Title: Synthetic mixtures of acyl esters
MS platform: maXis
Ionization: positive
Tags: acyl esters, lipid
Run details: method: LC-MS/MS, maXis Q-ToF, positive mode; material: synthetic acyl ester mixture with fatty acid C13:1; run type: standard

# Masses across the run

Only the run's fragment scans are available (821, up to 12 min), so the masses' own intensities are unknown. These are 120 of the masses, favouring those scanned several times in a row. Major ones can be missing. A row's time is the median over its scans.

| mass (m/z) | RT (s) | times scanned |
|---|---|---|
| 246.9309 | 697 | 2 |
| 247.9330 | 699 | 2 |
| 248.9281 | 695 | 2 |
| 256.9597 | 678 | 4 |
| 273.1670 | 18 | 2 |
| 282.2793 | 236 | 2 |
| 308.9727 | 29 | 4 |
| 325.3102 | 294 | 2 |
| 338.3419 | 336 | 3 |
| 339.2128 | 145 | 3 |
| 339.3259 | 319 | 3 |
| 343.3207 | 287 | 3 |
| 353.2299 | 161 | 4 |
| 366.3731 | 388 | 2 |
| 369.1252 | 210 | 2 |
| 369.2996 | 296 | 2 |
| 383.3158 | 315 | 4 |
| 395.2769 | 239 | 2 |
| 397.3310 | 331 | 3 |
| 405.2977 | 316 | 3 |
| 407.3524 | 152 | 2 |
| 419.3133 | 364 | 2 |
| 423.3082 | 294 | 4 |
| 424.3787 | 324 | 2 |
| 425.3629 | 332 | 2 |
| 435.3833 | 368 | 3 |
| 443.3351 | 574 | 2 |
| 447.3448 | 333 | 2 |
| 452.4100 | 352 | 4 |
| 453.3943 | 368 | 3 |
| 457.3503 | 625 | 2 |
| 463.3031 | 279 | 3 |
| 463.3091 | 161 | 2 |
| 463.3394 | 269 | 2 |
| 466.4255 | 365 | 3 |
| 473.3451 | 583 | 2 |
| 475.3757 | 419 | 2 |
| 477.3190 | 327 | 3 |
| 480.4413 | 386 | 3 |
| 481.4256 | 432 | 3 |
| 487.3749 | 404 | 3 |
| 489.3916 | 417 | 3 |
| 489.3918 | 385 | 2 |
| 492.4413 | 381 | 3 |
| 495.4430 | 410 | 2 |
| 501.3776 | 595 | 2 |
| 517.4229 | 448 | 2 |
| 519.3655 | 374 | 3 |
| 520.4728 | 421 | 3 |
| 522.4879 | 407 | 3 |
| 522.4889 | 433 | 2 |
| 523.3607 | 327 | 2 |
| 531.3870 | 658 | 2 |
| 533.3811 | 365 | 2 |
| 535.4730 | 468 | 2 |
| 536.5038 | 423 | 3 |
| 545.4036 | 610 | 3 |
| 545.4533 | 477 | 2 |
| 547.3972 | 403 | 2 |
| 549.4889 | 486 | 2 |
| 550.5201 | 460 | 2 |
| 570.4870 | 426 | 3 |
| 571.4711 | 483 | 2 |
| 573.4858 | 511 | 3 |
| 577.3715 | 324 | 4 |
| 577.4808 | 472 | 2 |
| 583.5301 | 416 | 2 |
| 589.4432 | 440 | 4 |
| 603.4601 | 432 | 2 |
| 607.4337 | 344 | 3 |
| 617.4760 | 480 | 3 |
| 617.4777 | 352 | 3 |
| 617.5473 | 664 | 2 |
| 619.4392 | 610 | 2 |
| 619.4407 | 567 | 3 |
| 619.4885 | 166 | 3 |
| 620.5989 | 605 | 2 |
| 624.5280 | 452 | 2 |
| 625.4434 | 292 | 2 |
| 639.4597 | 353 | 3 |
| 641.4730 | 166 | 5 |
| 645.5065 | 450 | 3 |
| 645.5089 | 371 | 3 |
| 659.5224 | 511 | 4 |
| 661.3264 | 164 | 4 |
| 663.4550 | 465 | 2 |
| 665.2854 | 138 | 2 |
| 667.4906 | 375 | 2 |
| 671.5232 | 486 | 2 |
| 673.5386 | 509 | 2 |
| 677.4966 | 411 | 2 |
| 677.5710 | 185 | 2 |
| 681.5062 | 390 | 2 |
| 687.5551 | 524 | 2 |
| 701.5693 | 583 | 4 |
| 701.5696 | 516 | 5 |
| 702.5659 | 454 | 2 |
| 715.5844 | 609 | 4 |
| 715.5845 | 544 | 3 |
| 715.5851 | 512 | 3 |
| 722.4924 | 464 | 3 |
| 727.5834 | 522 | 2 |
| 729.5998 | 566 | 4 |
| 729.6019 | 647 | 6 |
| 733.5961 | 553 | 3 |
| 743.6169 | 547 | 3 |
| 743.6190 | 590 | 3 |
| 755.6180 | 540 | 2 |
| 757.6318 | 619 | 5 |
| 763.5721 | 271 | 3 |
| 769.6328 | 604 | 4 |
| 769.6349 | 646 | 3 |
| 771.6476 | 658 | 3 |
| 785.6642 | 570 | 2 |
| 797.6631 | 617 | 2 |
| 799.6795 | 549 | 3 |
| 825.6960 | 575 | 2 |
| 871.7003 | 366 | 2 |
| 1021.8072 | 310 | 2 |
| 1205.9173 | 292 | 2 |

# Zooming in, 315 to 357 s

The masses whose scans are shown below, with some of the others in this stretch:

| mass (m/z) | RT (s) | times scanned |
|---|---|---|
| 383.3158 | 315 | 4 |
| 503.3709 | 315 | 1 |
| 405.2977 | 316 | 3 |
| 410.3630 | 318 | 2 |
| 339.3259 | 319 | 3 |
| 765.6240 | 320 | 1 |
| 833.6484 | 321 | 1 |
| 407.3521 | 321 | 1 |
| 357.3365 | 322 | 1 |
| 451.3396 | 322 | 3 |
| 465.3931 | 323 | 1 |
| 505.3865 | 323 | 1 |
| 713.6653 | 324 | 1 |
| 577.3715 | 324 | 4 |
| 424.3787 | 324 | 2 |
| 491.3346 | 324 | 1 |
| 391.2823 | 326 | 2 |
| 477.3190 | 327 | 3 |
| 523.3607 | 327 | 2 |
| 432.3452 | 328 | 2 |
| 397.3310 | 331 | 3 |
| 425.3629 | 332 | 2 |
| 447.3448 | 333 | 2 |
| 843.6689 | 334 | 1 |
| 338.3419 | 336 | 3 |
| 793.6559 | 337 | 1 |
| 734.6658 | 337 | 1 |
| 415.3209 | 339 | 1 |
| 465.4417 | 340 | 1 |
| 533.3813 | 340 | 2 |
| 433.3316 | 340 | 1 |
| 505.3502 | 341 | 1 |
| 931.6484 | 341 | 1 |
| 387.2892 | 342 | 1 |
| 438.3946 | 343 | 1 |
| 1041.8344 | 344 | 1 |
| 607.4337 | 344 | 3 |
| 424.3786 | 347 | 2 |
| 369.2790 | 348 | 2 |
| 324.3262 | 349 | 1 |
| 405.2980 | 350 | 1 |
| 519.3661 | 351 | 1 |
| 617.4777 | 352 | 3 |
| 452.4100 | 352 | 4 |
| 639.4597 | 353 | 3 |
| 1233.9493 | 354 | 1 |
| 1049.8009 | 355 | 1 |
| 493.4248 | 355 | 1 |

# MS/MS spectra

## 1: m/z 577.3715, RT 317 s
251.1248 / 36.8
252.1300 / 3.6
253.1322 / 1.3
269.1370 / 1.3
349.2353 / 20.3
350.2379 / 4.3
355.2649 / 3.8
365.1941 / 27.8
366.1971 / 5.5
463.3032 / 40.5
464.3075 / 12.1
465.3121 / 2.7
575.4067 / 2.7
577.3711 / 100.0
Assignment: C31H54NaO8+; most likely C31H54O8 as [M+Na]+. No structure assigned. (p = 0.93).
Peak formulas, by exact mass:
577.3711 C31H54NaO8+ (precursor)
365.1941 C20H29O6+
349.2353 C19H34NaO4+
251.1248 C12H20NaO4+

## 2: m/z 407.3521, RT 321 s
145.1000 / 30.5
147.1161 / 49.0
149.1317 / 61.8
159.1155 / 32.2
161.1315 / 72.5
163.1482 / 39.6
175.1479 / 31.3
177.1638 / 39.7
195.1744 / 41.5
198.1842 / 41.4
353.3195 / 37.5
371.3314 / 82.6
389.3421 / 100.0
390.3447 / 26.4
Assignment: C26H47O3+; most likely C26H46O3 as [M+H]+. No structure assigned. (p = 0.80).
Peak formulas, by exact mass:
353.3195 C26H41+ loss of 3 H2O
195.1744 C13H23O+
177.1638 C13H21+
175.1479 C13H19+
163.1482 C12H19+
161.1315 C12H17+
159.1155 C12H15+
149.1317 C11H17+
147.1161 C11H15+
145.1000 C11H13+

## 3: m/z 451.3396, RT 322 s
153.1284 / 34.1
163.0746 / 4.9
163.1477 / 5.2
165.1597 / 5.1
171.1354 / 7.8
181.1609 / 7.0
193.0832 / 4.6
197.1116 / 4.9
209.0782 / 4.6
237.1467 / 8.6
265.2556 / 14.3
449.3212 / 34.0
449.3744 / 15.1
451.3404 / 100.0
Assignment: Composition C25H48NaO5+; not identified further. This ion alone may not settle the call.

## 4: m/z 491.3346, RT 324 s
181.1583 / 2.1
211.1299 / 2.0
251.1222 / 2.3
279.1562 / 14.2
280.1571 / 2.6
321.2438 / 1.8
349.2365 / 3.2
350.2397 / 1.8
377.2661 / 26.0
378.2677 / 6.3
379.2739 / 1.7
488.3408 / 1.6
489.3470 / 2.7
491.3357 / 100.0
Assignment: Tentative composition C27H48NaO6+. (p = 0.80).
Peak formulas, by exact mass:
491.3357 C27H48NaO6+ (precursor)
377.2661 C21H38NaO4+
349.2365 C21H33O4+
279.1562 C14H24NaO4+
211.1299 C10H20NaO3+
181.1583 C12H21O+

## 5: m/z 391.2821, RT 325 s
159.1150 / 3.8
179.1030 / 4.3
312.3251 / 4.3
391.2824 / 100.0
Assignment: Tentative composition C22H40NaO4+. (p = 0.68).
Peak formulas, by exact mass:
391.2824 C22H40NaO4+ (precursor)
179.1030 C9H16NaO2+

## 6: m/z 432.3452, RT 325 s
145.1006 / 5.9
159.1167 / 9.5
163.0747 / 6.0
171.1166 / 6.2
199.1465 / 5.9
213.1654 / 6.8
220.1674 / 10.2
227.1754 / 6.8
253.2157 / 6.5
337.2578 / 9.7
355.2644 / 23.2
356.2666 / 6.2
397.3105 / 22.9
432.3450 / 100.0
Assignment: Tentative composition C25H47NNaO3+. This ion alone may not settle the call.

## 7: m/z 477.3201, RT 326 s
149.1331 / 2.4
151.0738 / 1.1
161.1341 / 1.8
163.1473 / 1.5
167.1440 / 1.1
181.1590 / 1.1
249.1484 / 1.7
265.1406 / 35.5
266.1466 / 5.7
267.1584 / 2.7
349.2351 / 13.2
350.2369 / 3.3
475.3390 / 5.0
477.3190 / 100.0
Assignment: Tentative composition C26H46NaO6+. (p = 0.73).
Peak formulas, by exact mass:
477.3190 C26H46NaO6+ (precursor)
349.2351 C19H34NaO4+
267.1584 C15H23O4+
265.1406 C13H22NaO4+
249.1484 C15H21O3+
163.1473 C12H19+
149.1331 C11H17+

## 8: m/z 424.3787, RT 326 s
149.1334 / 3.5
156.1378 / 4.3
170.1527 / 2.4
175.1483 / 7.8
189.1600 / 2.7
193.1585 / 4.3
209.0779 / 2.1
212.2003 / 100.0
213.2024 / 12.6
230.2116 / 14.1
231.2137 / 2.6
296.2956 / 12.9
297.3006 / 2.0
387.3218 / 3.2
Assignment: Tentative composition C26H50NO3+. (p = 0.73).
Peak formulas, by exact mass:
230.2116 C13H28NO2+
212.2003 C13H26NO+
193.1585 C13H21O+
175.1483 C13H19+
156.1378 C9H18NO+

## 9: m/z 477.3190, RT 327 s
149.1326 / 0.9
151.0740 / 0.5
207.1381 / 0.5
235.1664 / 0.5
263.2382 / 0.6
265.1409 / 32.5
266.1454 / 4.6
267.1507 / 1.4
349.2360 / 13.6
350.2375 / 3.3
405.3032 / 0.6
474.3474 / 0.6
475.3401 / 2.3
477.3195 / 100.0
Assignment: Tentative composition C26H46NaO6+. (p = 0.73).
Peak formulas, by exact mass:
477.3195 C26H46NaO6+ (precursor)
349.2360 C21H33O4+
265.1409 C13H22NaO4+

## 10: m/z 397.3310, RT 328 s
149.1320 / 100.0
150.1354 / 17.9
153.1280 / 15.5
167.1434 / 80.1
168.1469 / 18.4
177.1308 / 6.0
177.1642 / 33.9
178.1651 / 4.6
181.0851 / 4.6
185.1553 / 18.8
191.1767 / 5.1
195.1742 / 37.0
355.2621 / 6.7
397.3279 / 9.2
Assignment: C24H45O4+; most likely C24H44O4 as [M+H]+. No structure assigned. (p = 0.97). Class: Fatty Acyls.
Peak formulas, by exact mass:
397.3279 C24H45O4+ (precursor)
195.1742 C13H23O+
181.0851 C10H13O3+
177.1642 C13H21+
167.1434 C11H19O+
153.1280 C10H17O+
149.1320 C11H17+

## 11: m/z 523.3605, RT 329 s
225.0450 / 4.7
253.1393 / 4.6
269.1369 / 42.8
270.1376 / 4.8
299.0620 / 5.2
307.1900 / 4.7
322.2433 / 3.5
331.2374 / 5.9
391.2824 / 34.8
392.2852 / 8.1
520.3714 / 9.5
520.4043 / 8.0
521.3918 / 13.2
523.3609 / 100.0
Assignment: Tentative composition C28H52NaO7+.

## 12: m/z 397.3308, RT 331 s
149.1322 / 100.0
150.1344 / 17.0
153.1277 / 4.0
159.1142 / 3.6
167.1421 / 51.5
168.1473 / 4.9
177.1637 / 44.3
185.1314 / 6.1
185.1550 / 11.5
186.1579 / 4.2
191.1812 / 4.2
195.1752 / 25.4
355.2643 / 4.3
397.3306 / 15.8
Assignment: C24H45O4+; most likely C24H44O4 as [M+H]+. No structure assigned. (p = 0.97). Class: Fatty Acyls.
Peak formulas, by exact mass:
397.3306 C24H45O4+ (precursor)
185.1314 C14H17+
177.1637 C13H21+
167.1421 C11H19O+
153.1277 C10H17O+
149.1322 C11H17+

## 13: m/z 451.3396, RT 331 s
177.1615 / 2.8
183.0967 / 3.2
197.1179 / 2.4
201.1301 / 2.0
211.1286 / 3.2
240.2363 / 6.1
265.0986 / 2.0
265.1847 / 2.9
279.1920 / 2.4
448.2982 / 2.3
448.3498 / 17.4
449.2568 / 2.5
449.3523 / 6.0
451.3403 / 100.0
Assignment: Composition C25H48NaO5+; not identified further. This ion alone may not settle the call.

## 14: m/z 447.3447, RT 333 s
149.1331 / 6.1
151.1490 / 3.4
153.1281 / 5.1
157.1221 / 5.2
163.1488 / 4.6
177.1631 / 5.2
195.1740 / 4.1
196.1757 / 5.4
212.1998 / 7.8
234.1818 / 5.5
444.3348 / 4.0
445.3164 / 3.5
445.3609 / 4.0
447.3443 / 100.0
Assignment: C26H48NaO4+; most likely C26H48O4 as [M+Na]+. No structure assigned.

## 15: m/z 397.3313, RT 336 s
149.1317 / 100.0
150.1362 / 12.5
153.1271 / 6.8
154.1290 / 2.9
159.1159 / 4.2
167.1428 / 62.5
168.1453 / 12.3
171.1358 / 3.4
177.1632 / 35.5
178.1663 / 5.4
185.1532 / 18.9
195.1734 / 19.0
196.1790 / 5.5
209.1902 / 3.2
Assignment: C24H45O4+; most likely C24H44O4 as [M+H]+. No structure assigned. (p = 0.96). Class: Fatty Acyls.
Peak formulas, by exact mass:
195.1734 C13H23O+
185.1532 C11H21O2+
177.1632 C13H21+
167.1428 C11H19O+
159.1159 C12H15+
153.1271 C10H17O+
149.1317 C11H17+

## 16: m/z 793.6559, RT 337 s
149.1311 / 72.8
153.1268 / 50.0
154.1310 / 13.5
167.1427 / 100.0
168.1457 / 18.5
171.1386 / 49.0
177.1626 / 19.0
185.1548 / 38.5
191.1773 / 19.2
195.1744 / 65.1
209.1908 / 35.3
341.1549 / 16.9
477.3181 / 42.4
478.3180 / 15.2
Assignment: Tentative composition C48H89O8+.

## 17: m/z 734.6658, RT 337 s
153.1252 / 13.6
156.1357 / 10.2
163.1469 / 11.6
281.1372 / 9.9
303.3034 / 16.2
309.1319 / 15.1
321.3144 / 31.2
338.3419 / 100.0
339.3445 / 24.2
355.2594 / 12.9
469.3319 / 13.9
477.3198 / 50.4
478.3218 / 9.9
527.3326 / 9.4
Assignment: Tentative composition C46H88NO5+. (p = 0.69).
Peak formulas, by exact mass:
338.3419 C22H44NO+
321.3144 C22H41O+
303.3034 C22H39+
281.1372 C15H21O5+
163.1469 C12H19+

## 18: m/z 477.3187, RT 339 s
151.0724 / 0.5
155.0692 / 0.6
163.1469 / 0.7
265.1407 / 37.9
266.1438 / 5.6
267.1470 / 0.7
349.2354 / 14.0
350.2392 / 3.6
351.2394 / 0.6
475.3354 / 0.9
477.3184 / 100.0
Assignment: Tentative composition C26H46NaO6+. (p = 0.73).
Peak formulas, by exact mass:
477.3184 C26H46NaO6+ (precursor)
349.2354 C21H33O4+
265.1407 C13H22NaO4+

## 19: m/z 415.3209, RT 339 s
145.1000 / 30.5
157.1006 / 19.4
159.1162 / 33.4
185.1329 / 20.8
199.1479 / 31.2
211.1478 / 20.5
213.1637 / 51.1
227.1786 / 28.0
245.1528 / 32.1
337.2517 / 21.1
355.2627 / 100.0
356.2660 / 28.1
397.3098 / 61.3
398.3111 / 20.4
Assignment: Tentatively CC(C)OC(=O)CCC(C)C1CCC2C3C(O)CC4CC(O)CCC4(C)C3CC(O)C12C or a related isomer (C27H46O5, [M+H-2H2O]+). (p = 0.51). Class: Steroids and steroid derivatives.
Peak formulas, by exact mass:
397.3098 C27H41O2+ loss of H2O
355.2627 C24H35O2+ loss of C3H8O
337.2517 C24H33O+
245.1528 C16H21O2+
227.1786 C17H23+
213.1637 C16H21+
211.1478 C16H19+
199.1479 C15H19+
185.1329 C14H17+
159.1162 C12H15+
157.1006 C12H13+
145.1000 C11H13+
Possible structures for C27H46O5 [M+H-2H2O]+ (probability):
CC(C)OC(=O)CCC(C)C1CCC2C3C(O)CC4CC(O)CCC4(C)C3CC(O)C12C: 0.39
CCCOC(=O)CCC(C)C1CCC2C3C(O)CC4CC(O)CCC4(C)C3CC(O)C12C: 0.12
CC(C)OC1CCC2(C)C(C1)CC(O)C1C2CC(O)C2(C)C(C(C)CCC(=O)O)CCC12: 0.06
other: 0.43

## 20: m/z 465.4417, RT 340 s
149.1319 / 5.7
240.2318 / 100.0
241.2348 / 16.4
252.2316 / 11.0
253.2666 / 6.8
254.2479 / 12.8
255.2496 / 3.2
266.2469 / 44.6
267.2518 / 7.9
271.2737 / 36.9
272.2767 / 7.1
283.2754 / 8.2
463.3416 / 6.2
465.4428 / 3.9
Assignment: Tentative composition C29H57N2O2+. (p = 0.55).
Peak formulas, by exact mass:
465.4428 C29H57N2O2+ (precursor)
271.2737 C16H35N2O+
266.2469 C17H32NO+
254.2479 C16H32NO+
252.2316 C16H30NO+
240.2318 C15H30NO+
149.1319 C11H17+

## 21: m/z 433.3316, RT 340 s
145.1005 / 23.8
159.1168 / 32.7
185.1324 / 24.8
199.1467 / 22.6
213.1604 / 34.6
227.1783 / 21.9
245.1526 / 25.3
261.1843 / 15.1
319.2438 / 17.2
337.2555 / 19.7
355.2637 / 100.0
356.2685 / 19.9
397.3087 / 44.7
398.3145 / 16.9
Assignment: Elutes with scan 19, and together they fit one molecule, C27H46O5, as [M+H-2H2O]+ there and [M+H-H2O]+ here. That would make the ion C27H45O4+.

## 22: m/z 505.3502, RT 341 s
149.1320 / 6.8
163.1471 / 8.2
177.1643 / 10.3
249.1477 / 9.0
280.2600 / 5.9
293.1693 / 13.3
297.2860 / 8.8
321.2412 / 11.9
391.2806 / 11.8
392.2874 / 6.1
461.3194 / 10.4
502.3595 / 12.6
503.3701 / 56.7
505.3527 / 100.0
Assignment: Low-mass fragments fit 149.1320 C11H17+.

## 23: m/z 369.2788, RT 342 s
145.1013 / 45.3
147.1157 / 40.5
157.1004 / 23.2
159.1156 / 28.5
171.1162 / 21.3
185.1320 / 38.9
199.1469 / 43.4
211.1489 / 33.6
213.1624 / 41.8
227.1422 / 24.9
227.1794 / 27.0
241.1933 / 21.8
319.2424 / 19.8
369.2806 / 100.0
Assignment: Low-mass fragments fit 171.1162 C13H15+, 157.1004 C12H13+, 145.1013 C11H13+.

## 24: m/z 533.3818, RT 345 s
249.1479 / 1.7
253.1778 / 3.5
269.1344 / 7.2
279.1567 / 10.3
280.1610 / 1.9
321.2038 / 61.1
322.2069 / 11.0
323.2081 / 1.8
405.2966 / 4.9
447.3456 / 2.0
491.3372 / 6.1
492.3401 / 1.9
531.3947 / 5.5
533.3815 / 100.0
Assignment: Tentative composition C30H54NaO6+. (p = 0.51).
Peak formulas, by exact mass:
533.3815 C30H54NaO6+ (precursor)
405.2966 C23H42NaO4+
321.2038 C17H30NaO4+
279.1567 C14H24NaO4+
269.1344 C12H22NaO5+
253.1778 C13H26NaO3+

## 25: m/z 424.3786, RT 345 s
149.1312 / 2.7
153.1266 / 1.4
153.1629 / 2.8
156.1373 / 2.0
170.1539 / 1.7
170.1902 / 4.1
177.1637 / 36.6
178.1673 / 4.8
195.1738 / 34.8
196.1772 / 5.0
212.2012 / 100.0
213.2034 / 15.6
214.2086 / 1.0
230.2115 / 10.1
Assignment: Tentative composition C26H50NO3+. (p = 0.73).
Peak formulas, by exact mass:
230.2115 C13H28NO2+
212.2012 C13H26NO+
195.1738 C13H23O+
177.1637 C13H21+
170.1902 C11H24N+

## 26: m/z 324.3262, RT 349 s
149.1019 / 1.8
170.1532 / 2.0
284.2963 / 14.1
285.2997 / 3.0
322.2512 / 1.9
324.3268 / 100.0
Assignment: Composition C21H42NO+; not identified further. Possibly formed in the source.

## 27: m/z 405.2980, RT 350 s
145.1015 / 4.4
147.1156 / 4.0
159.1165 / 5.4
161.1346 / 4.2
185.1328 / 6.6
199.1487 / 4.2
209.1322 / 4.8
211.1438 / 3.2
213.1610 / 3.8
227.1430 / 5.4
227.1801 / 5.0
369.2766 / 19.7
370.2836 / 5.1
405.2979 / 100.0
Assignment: Neutral losses: 2 H2O to 369.2766. Low-mass fragments fit 159.1165 C12H15+.

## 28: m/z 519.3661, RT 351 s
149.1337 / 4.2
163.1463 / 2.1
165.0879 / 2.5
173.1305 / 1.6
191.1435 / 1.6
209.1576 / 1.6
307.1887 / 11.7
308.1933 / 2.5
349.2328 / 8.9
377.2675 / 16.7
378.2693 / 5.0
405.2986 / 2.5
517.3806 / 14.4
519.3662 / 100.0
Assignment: Tentative composition C29H52NaO6+. (p = 0.53).
Peak formulas, by exact mass:
519.3662 C29H52NaO6+ (precursor)
405.2986 C25H41O4+
377.2675 C23H37O4+
307.1887 C18H27O4+
191.1435 C13H19O+
165.0879 C8H14NaO2+

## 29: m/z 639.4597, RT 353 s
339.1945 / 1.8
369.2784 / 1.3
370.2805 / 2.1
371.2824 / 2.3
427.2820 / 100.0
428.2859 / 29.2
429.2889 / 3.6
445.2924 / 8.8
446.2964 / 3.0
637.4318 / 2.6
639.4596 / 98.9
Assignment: Tentative composition C38H64NaO6+. (p = 0.68)

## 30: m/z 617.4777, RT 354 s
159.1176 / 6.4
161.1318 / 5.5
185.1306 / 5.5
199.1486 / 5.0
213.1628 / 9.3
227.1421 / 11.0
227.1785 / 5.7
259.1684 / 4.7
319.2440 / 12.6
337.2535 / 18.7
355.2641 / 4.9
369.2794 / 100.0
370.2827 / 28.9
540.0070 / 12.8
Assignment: C38H65O6+; most likely C38H64O6 as [M+H]+. No structure assigned.

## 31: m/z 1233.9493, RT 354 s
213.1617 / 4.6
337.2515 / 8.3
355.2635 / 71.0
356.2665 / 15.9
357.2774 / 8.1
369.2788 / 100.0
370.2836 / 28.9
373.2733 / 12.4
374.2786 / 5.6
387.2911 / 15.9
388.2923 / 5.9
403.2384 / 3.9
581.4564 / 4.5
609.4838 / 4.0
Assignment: Elutes with scan 30, and the two masses fit one molecule, C38H64O6, as [M+H]+ there and [2M+H]+ here. The ion is then C76H129O12+.
Peak formulas, by exact mass:
373.2733 C24H37O3+
369.2788 C25H37O2+
357.2774 C24H37O2+
355.2635 C24H35O2+
337.2515 C24H33O+

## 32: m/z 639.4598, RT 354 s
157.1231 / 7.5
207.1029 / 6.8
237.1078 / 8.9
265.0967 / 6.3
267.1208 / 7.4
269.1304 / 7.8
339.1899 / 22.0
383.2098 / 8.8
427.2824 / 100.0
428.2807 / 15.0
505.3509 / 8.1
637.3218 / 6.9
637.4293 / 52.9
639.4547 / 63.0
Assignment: Appears at about the same time as scan 30, and together they fit one molecule, C38H64O6, as [M+H]+ there and [M+Na]+ here. The ion is then C38H64NaO6+.
Peak formulas, by exact mass:
639.4547 C38H64NaO6+ (precursor)
505.3509 C30H49O6+
427.2824 C27H39O4+

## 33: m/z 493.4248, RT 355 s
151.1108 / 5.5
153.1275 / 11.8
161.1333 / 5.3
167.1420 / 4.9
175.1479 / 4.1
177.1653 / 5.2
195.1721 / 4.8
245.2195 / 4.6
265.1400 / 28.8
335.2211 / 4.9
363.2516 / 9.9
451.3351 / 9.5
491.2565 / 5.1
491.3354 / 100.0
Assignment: Composition C31H57O4+; not identified further. This scan alone may not settle the call.

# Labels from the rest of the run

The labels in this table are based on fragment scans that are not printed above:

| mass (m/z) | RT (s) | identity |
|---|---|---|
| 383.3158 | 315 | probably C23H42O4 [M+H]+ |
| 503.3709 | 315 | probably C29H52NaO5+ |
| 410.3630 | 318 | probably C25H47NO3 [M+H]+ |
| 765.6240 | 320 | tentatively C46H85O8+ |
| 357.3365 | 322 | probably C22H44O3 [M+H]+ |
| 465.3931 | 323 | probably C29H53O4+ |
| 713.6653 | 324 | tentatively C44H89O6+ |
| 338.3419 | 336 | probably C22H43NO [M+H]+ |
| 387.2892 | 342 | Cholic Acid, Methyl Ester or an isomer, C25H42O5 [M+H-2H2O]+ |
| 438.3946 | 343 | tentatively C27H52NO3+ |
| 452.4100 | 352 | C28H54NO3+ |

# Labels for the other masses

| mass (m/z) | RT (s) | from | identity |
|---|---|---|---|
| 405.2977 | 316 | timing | probably [M+Na]+ of the molecule that gives 383.3158 (C23H42O4) |
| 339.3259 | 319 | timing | probably [M+H-H2O]+ of the molecule that gives 357.3365 (C22H44O3) |
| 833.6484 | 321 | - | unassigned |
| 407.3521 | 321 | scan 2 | probably C26H46O3 [M+H]+ |
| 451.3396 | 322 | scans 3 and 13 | probably C25H48NaO5+ |
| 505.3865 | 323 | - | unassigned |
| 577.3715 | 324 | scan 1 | probably C31H54O8 [M+Na]+ |
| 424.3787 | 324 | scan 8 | tentatively C26H50NO3+ |
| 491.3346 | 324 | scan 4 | tentatively C27H48NaO6+ |
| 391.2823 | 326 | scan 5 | tentatively C22H40NaO4+ |
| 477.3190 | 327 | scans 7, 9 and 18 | tentatively C26H46NaO6+ |
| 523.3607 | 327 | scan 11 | tentatively C28H52NaO7+ |
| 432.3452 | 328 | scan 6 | tentatively C25H47NNaO3+ |
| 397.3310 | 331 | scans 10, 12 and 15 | probably C24H44O4 [M+H]+ |
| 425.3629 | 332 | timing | probably [M+H]+ of the molecule that gives 447.3448 (C26H48O4) |
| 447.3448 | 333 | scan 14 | probably C26H48O4 [M+Na]+ |
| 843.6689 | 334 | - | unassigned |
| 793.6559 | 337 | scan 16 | tentatively C48H89O8+ |
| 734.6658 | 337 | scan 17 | tentatively C46H88NO5+ |
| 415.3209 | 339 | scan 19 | tentatively CC(C)OC(=O)CCC(C)C1CCC2C3C(O)CC4CC(O)CCC4(C)C3CC(O)C12C or an isomer, C27H46O5 [M+H-2H2O]+ |
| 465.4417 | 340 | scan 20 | tentatively C29H57N2O2+ |
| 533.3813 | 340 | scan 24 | tentatively C30H54NaO6+ |
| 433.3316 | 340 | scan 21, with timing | probably [M+H-H2O]+ of the molecule that gives 415.3209 (C27H46O5) |
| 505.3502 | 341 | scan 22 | unassigned |
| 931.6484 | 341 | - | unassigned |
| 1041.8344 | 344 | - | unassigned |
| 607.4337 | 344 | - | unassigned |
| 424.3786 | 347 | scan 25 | tentatively C26H50NO3+ |
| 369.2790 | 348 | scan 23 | unassigned |
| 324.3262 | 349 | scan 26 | probably C21H42NO+ |
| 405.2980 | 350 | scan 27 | unassigned |
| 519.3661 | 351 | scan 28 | tentatively C29H52NaO6+ |
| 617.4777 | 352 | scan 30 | probably C38H64O6 [M+H]+ |
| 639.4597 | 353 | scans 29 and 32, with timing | probably [M+Na]+ of the molecule that gives 617.4777 (C38H64O6) |
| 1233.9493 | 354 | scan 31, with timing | probably [2M+H]+ of the molecule that gives 617.4777 (C38H64O6) |
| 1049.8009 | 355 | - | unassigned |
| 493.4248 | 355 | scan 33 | probably C31H57O4+ |

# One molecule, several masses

- At 315 s, 2 masses probably come from one molecule, C23H42O4: 383.3158 [M+H]+ and 405.2977 [M+Na]+.
- At 322 s, 2 masses probably come from one molecule, C22H44O3: 357.3365 [M+H]+ and 339.3259 [M+H-H2O]+.
- At 333 s, 2 masses probably come from one molecule, C26H48O4: 447.3448 [M+Na]+ and 425.3629 [M+H]+.
- At 339 s, 2 masses probably come from one molecule, tentatively CC(C)OC(=O)CCC(C)C1CCC2C3C(O)CC4CC(O)CCC4(C)C3CC(O)C12C or an isomer (C27H46O5): 415.3209 [M+H-2H2O]+ and 433.3316 [M+H-H2O]+.
- At 352 s, 3 masses probably come from one molecule, C38H64O6: 617.4777 [M+H]+, 639.4597 [M+Na]+ and 1233.9493 [2M+H]+.